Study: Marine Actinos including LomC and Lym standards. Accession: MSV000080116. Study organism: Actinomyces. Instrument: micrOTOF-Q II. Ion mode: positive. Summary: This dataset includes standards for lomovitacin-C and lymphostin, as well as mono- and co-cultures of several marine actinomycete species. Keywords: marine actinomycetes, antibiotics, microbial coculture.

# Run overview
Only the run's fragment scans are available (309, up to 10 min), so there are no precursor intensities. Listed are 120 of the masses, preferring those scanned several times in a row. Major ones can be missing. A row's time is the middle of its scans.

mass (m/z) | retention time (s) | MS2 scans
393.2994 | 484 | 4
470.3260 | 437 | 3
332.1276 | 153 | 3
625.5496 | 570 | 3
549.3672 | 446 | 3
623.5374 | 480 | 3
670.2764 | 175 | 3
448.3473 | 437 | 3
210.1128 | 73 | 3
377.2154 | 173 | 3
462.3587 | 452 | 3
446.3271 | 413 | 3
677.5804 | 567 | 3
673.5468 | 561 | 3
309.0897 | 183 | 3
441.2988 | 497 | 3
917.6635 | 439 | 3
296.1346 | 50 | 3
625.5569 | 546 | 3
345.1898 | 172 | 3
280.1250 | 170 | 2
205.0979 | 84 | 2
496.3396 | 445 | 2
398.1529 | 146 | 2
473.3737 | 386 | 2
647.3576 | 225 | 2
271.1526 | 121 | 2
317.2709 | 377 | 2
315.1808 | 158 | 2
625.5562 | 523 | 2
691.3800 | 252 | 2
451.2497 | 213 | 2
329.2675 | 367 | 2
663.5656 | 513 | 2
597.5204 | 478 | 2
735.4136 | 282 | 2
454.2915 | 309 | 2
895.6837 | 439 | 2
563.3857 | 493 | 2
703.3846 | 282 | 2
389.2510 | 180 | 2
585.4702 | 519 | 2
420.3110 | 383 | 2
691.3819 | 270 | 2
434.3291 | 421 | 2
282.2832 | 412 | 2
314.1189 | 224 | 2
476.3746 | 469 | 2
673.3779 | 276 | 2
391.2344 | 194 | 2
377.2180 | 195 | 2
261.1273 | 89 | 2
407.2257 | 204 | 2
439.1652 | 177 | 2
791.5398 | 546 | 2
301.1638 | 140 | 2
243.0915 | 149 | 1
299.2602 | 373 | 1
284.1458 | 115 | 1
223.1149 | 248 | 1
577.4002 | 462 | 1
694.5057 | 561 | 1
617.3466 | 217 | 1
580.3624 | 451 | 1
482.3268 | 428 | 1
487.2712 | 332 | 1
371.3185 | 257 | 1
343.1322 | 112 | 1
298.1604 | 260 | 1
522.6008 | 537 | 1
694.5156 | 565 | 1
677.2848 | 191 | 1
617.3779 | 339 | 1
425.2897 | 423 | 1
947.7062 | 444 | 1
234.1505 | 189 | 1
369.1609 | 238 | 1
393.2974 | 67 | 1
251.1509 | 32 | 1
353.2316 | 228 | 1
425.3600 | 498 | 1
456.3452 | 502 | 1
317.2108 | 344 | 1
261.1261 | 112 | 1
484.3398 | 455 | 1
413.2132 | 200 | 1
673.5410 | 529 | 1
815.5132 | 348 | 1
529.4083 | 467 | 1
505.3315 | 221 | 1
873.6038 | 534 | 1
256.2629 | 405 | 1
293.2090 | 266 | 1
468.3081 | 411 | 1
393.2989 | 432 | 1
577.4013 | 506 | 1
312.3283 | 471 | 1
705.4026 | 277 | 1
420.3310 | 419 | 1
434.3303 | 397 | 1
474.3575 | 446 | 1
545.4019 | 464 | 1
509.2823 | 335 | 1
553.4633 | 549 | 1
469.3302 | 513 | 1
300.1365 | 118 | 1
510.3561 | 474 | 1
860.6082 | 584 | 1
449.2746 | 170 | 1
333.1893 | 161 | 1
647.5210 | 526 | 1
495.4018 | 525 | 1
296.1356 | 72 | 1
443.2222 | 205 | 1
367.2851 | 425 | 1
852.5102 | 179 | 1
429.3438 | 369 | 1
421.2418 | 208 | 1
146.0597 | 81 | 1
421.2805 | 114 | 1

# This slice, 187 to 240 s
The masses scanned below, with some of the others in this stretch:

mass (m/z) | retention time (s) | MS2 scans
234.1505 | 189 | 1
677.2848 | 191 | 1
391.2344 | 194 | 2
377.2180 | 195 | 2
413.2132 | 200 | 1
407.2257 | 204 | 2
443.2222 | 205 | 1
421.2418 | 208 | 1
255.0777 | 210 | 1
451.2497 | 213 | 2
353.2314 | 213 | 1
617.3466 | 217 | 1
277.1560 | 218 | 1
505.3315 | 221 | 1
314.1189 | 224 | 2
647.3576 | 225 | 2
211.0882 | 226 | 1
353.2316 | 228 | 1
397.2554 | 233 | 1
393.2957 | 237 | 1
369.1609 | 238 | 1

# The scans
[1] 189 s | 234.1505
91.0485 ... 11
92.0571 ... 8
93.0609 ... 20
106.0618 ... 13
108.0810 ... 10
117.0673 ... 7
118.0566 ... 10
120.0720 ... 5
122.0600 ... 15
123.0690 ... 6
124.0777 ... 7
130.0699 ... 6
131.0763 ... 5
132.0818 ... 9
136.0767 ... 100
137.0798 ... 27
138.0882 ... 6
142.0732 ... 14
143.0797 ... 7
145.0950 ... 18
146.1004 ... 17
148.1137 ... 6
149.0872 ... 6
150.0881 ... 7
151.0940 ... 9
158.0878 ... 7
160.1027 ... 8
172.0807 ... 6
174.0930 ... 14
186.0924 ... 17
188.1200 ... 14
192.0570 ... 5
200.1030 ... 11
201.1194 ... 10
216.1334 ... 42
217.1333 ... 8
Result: Tentative composition C14H20NO2+. Much of the strong signal is not assigned to this ion.

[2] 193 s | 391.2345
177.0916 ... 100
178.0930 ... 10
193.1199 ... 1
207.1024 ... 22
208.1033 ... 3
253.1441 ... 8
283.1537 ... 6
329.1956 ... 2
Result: Tentatively Hexa(methoxymethyl)melamine, COCN(COC)c1nc(N(COC)COC)nc(N(COC)COC)n1 (C15H30N6O6, [M+H]+). Estimated probability 0.64.
Assigned peaks:
177.0916 C11H13O2+
Ranked candidates for C15H30N6O6 [M+H]+:
Hexa(methoxymethyl)melamine, COCN(COC)c1nc(N(COC)COC)nc(N(COC)COC)n1, p=0.64
not listed, p=0.36

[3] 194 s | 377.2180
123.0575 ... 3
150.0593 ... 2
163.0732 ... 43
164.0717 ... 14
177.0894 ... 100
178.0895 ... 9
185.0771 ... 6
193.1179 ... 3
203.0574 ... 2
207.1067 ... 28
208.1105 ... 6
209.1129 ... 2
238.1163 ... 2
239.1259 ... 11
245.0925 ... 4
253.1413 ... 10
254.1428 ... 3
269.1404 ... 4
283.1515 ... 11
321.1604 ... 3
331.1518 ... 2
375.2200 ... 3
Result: [M+H]+ of C14H28N6O6, probably COCN(CO)c1nc(N(COC)COC)nc(N(COC)COC)n1. Estimated probability 0.82. Class: Organonitrogen compounds.
Assigned peaks:
164.0717 C9H10NO2+
207.1067 C6H15N4O4+
253.1413 C9H21N2O6+
283.1515 C11H19N6O3+
Ranked candidates for C14H28N6O6 [M+H]+:
COCN(CO)c1nc(N(COC)COC)nc(N(COC)COC)n1, p=0.82
COCN(COC)c1nc(N(COC)COC)nc(N(COC)OC)n1, p=0.03
not listed, p=0.15

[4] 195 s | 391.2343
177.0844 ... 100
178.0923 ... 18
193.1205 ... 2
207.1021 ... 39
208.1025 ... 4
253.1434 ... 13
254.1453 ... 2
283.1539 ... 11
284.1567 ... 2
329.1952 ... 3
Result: Tentatively Hexa(methoxymethyl)melamine, COCN(COC)c1nc(N(COC)COC)nc(N(COC)COC)n1 (C15H30N6O6, [M+H]+). Estimated probability 0.64.
Ranked candidates for C15H30N6O6 [M+H]+:
Hexa(methoxymethyl)melamine, COCN(COC)c1nc(N(COC)COC)nc(N(COC)COC)n1, p=0.64
not listed, p=0.36

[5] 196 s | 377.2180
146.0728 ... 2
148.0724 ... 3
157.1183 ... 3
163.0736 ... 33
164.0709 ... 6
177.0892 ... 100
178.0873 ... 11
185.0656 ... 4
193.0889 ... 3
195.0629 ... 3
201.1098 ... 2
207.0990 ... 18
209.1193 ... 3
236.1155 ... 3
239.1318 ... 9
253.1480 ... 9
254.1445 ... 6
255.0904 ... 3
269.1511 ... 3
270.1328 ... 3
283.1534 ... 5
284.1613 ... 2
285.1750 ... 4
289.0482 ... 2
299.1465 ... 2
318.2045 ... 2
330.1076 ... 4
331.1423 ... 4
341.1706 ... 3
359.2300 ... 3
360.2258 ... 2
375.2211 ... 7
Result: [M+H]+ of C14H28N6O6: COCN(CO)c1nc(N(COC)COC)nc(N(COC)COC)n1. A better scan would help confirm this. Estimated probability 0.93.
Assigned peaks:
164.0709 C9H10NO2+
178.0873 C10H12NO2+
253.1480 C8H21N4O5+
254.1445 C7H20N5O5+
283.1534 C11H19N6O3+
Ranked candidates for C14H28N6O6 [M+H]+:
COCN(CO)c1nc(N(COC)COC)nc(N(COC)COC)n1, p=0.93
not listed, p=0.07

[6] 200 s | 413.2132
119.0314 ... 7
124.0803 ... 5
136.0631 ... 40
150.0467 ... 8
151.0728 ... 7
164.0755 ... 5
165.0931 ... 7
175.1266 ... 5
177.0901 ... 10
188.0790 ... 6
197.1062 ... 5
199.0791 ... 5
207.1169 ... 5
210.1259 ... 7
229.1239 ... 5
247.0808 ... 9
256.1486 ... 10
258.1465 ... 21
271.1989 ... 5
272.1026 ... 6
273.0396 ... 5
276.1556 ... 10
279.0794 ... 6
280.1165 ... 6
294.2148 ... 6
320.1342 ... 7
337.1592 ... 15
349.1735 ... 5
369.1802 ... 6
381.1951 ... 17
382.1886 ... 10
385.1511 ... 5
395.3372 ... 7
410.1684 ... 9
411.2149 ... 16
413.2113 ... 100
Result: [M+Na]+ of C15H30N6O6, probably Hexa(methoxymethyl)melamine, COCN(COC)c1nc(N(COC)COC)nc(N(COC)COC)n1. Another ion of the same compound would help confirm this. Estimated probability 0.83.
Assigned peaks:
136.0631 C5H6N5+
165.0931 C10H13O2+
247.0808 C6H11N6O5+
256.1486 C8H22N3O6+
413.2113 C15H30N6NaO6+ precursor

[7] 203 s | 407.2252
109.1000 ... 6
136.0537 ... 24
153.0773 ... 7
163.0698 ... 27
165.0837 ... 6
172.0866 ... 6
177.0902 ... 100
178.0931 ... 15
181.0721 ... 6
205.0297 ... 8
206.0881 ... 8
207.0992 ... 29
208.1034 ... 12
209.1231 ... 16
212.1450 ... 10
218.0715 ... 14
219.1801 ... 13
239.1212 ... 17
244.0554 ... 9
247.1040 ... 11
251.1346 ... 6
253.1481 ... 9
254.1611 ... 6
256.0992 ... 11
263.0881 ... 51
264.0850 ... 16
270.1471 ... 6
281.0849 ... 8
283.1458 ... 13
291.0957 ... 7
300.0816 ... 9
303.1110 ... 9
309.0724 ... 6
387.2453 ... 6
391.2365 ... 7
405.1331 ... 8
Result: Tentative composition C15H31N6O7+. A better scan would help confirm this. Estimated probability 0.73.
Assigned peaks:
109.1000 C8H13+
172.0866 C10H10N3+
206.0881 C5H12N5O4+
209.1231 C6H17N4O4+
219.1801 C9H23N4O2+
239.1212 C8H19N2O6+
247.1040 C8H15N4O5+
251.1346 C8H19N4O5+
253.1481 C8H21N4O5+
263.0881 C9H15N2O7+
264.0850 C8H14N3O7+
270.1471 C12H20N3O4+
281.0849 C6H13N6O7+
291.0957 C9H15N4O7+
Ranked candidates for C15H30N6O7 [M+H]+:
COCOCN(COC)c1nc(N(CO)COC)nc(N(COC)COC)n1, p=0.31
not listed, p=0.69

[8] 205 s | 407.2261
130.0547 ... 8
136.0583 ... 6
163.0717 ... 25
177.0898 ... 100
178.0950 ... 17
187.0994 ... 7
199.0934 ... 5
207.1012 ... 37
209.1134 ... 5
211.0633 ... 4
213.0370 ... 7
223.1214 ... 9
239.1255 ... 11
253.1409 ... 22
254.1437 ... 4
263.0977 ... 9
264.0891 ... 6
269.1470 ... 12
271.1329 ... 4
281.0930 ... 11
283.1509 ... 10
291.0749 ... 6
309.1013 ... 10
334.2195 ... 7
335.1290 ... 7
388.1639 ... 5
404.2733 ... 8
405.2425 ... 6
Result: Likely formula C15H30N6O7 ([M+H]+, ion C15H31N6O7+). A better scan would help confirm this. Estimated probability 0.70.
Assigned peaks:
263.0977 C8H15N4O6+
283.1509 C10H23N2O7+
335.1290 C10H19N6O7+ (C5H12 lost)
Ranked candidates for C15H30N6O7 [M+H]+:
COCOCN(COC)c1nc(N(CO)COC)nc(N(COC)COC)n1, p=0.31
not listed, p=0.69

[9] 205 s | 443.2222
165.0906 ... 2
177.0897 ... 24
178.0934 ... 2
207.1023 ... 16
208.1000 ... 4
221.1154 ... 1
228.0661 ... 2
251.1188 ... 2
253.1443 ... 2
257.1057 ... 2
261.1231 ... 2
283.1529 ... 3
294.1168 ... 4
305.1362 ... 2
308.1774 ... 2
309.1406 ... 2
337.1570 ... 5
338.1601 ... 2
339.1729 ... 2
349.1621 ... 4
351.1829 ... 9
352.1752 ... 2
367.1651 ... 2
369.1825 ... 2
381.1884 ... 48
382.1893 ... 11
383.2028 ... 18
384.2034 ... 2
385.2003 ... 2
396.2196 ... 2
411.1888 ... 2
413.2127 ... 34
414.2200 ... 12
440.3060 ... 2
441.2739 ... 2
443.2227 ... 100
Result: Ion formula C16H32N6NaO7+; adduct and structure open. Estimated probability 0.95. Class: Organonitrogen compounds.
Assigned peaks:
207.1023 C12H15O3+
294.1168 C10H17N5NaO4+
351.1829 C11H28N4NaO7+ (C5H4N2 lost)
369.1825 C13H26N6NaO5+ (C3H6O2 lost)
383.2028 C14H28N6NaO5+ (C2H4O2 lost)
413.2127 C15H30N6NaO6+ (CH2O lost)
443.2227 C16H32N6NaO7+ precursor

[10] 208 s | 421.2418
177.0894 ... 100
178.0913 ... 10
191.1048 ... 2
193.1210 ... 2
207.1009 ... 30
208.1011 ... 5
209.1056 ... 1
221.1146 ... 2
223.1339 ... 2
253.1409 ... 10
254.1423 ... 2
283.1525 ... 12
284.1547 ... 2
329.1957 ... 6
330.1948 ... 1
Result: [M+H]+ of C16H32N6O7, probably COCOCN(COC)c1nc(N(COC)COC)nc(N(COC)COC)n1. Estimated probability 0.75.
Assigned peaks:
329.1957 C13H25N6O4+ (C3H8O3 lost)
Ranked candidates for C16H32N6O7 [M+H]+:
COCOCN(COC)c1nc(N(COC)COC)nc(N(COC)COC)n1, p=0.75
not listed, p=0.25

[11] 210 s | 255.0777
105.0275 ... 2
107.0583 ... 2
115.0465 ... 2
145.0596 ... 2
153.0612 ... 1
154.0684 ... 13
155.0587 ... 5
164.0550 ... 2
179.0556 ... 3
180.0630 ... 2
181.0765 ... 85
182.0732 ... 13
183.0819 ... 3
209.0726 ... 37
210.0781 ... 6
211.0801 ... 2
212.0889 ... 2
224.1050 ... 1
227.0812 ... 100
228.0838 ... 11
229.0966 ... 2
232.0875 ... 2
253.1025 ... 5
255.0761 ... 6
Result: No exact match. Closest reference: 11-Hydroxycanthin-6-one, O=c1cccc2c1c1cc[nH]c3ccc(=O)n2c31 ([M+H]+ 237.0659), shifted by +18.0106 (+H2O). That gives C14H11N2O3+. The scaffold is a hypothesis.
Assigned peaks:
181.0765 C12H9N2+ (C2H2O3 lost)
209.0726 C13H9N2O+ (CH2O2 lost)
227.0812 C13H11N2O2+ (CO lost)
255.0761 C14H11N2O3+ precursor

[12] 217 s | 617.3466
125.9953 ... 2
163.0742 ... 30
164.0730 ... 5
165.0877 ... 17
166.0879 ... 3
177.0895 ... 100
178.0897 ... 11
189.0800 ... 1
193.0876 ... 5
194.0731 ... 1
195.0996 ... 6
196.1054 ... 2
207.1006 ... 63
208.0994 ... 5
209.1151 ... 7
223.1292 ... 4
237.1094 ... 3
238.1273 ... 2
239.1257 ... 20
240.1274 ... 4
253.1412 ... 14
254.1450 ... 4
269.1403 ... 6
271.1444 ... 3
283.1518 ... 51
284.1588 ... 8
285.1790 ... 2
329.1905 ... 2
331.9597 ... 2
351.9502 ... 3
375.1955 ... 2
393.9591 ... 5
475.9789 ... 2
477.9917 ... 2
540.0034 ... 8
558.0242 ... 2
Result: Tentative composition C23H45N12O8+. Estimated probability 0.60.
Assigned peaks:
193.0876 C11H13O3+
Ranked candidates for C23H44N12O8 [M+H]+:
COCN(COC)c1nc(NCNc2nc(N(COC)COC)nc(N(COC)COC)n2)nc(N(COC)COC)n1, p=0.21
not listed, p=0.79

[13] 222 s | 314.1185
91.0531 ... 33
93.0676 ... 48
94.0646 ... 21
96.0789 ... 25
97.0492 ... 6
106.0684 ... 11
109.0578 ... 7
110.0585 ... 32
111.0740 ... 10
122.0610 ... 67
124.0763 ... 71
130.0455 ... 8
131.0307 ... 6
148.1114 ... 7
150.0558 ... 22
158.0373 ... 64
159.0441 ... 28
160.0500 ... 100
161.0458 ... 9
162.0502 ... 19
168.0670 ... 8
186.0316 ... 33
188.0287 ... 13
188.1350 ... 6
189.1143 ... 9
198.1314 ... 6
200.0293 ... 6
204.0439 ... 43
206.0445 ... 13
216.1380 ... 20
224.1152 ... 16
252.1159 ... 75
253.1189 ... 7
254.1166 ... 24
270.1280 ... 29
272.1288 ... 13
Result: Ion formula C15H21ClNO4+; adduct and structure open. Estimated probability 0.99.
Assigned peaks:
91.0531 C7H7+
94.0646 C6H8N+
110.0585 C6H8NO+
122.0610 C7H8NO+
124.0763 C7H10NO+
148.1114 C10H14N+
150.0558 C8H8NO2+
158.0373 C7H9ClNO+
159.0441 C10H7O2+
168.0670 C8H10NO3+
186.0316 C8H9ClNO2+
204.0439 C8H11ClNO3+
216.1380 C14H18NO+ (CH3ClO3 lost)
252.1159 C14H19ClNO+ (CH2O3 lost)
270.1280 C14H21ClNO2+ (CO2 lost)

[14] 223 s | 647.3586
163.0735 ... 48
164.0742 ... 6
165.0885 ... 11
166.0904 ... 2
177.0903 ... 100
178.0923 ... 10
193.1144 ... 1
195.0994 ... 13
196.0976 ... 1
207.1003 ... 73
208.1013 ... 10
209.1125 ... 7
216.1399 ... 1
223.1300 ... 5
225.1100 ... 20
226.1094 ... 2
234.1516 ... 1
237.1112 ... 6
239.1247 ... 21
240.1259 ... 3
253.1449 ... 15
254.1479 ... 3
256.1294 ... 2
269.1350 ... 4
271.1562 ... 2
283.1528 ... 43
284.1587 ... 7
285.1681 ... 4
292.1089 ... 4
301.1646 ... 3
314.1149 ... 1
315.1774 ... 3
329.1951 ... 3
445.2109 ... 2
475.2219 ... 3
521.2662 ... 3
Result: Tentative composition C24H47N12O9+. Estimated probability 0.54.
Ranked candidates for C24H46N12O9 [M+H]+:
COCN(COC)c1nc(NCOCNc2nc(N(COC)COC)nc(N(COC)COC)n2)nc(N(COC)COC)n1, p=0.33
not listed, p=0.67

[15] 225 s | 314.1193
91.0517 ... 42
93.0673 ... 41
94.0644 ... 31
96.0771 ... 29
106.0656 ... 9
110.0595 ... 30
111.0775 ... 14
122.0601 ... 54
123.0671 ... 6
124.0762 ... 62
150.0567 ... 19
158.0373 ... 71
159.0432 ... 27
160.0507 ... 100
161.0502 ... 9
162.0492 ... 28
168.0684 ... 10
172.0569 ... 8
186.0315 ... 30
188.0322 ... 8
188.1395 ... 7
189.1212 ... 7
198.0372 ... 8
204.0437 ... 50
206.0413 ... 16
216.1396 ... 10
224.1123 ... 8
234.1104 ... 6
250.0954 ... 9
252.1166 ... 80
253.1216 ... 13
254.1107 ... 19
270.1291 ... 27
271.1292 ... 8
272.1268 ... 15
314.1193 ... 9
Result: [M+H]+ of C15H20ClNO4; a weak lead is Marizomib, CC12OC(=O)C1(C(O)C1C=CCCC1)NC(=O)C2CCCl or something close to it. Estimated probability 0.58.
Assigned peaks:
94.0644 C6H8N+
106.0656 C7H8N+
110.0595 C6H8NO+
122.0601 C7H8NO+
123.0671 C4H11O4+
124.0762 C7H10NO+
150.0567 C8H8NO2+
158.0373 C7H9ClNO+
160.0507 C7H11ClNO+
186.0315 C8H9ClNO2+
204.0437 C8H11ClNO3+
216.1396 C14H18NO+ (CH3ClO3 lost)
234.1104 C13H16NO3+ (C2H5ClO lost)
252.1166 C14H19ClNO+ (CH2O3 lost)
314.1193 C15H21ClNO4+ precursor
Ranked candidates for C15H20ClNO4 [M+H]+:
Marizomib, CC12OC(=O)C1(C(O)C1C=CCCC1)NC(=O)C2CCCl, p=0.23
O=C1NC2(C(O)C3C=CCCC3)CC(OC2=O)C1CCCl, p=0.12
CC12OC(=O)C13C(O)C1CCCCC1N3C(=O)C2CCCl, p=0.06
CC1(O)C(CCCl)C(=O)NC12C(=O)OC2C1C=CCCC1, p=0.05
not listed, p=0.54

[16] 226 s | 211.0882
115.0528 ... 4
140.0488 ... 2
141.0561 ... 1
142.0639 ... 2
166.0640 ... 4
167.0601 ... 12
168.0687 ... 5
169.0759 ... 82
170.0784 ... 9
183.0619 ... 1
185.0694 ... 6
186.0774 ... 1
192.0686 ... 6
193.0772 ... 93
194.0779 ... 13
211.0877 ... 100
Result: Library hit: 1-acetyl beta carboline; C13H10N2O; [M+H]+; CC(=O)c1nccc2c1[nH]c1ccccc12.
Assigned peaks:
166.0640 C12H8N+ (CH3NO lost)
167.0601 C11H7N2+ (C2H4O lost)
169.0759 C11H9N2+ (C2H2O lost)
185.0694 C11H9N2O+ (C2H2 lost)
193.0772 C13H9N2+ (H2O lost)
211.0877 C13H11N2O+ precursor

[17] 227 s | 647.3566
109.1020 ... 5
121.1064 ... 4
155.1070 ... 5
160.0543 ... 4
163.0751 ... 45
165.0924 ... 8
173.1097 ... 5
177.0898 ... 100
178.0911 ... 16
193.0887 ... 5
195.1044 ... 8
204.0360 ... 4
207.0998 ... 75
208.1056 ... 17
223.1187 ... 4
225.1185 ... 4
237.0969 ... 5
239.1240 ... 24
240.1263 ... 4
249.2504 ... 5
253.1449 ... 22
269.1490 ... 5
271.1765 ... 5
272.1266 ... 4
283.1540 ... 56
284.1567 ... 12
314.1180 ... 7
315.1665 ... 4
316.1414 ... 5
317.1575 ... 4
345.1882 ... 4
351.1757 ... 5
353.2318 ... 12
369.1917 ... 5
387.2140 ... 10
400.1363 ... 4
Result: Tentative composition C24H47N12O9+. Estimated probability 0.54.
Assigned peaks:
109.1020 C8H13+
155.1070 C9H15O2+
163.0751 C10H11O2+
165.0924 C10H13O2+
249.2504 C9H29N8+
Ranked candidates for C24H46N12O9 [M+H]+:
COCN(COC)c1nc(NCOCNc2nc(N(COC)COC)nc(N(COC)COC)n2)nc(N(COC)COC)n1, p=0.33
not listed, p=0.67

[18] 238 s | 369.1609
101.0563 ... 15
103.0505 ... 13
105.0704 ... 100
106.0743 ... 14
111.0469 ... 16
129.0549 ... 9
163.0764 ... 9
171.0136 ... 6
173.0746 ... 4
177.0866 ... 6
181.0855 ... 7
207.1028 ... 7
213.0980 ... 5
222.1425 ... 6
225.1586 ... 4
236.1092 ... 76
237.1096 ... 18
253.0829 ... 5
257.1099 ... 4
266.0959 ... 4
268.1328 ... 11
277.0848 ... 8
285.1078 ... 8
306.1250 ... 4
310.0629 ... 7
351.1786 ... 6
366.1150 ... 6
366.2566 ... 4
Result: [M+H]+ of C24H20N2O2, probably O=C1c2ccccc2CN1Cc1cccc(CN2Cc3ccccc3C2=O)c1. Estimated probability 0.70.
Assigned peaks:
103.0505 C3H7N2O2+
105.0704 C8H9+
163.0764 C10H11O2+
236.1092 C16H14NO+ (*Cc1cccc(CN2Cc3ccccc3C2=O)c1)
306.1250 C23H16N+ (CH5NO2 lost)
Ranked candidates for C24H20N2O2 [M+H]+:
O=C1c2ccccc2CN1Cc1cccc(CN2Cc3ccccc3C2=O)c1, p=0.70
not listed, p=0.30

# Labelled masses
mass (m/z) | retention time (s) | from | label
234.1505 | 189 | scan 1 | tentatively C14H20NO2+ (the spectrum may be mixed)
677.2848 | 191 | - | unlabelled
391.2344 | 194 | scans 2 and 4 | tentatively Hexa(methoxymethyl)melamine, C15H30N6O6 [M+H]+, usually a lab contaminant
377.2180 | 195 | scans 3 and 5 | likely COCN(CO)c1nc(N(COC)COC)nc(N(COC)COC)n1, C14H28N6O6 [M+H]+, usually a lab contaminant
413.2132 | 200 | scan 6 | likely Hexa(methoxymethyl)melamine, C15H30N6O6 [M+Na]+, usually a lab contaminant
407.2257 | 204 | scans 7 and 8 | probably C15H30N6O7 [M+H]+
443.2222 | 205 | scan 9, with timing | probably [M+Na]+ of the molecule that gives 421.2418 (likely COCOCN(COC)c1nc(N(COC)COC)nc(N(COC)COC)n1), usually a lab contaminant
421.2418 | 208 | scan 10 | likely COCOCN(COC)c1nc(N(COC)COC)nc(N(COC)COC)n1, C16H32N6O7 [M+H]+, usually a lab contaminant
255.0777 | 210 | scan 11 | C14H11N2O3+
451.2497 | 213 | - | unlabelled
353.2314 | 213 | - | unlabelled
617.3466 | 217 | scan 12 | tentatively C23H45N12O8+
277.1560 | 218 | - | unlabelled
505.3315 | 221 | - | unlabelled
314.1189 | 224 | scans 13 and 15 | tentatively Marizomib or an isomer, C15H20ClNO4 [M+H]+
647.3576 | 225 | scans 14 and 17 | tentatively C24H47N12O9+
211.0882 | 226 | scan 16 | putatively 1-acetyl beta carboline, C13H10N2O [M+H]+
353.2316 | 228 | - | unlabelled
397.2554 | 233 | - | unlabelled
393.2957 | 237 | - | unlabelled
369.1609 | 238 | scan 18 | likely O=C1c2ccccc2CN1Cc1cccc(CN2Cc3ccccc3C2=O)c1, C24H20N2O2 [M+H]+

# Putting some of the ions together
- At 208 s, 2 masses probably come from one molecule, likely COCOCN(COC)c1nc(N(COC)COC)nc(N(COC)COC)n1 (C16H32N6O7), usually a lab contaminant: 421.2418 [M+H]+ and 443.2222 [M+Na]+.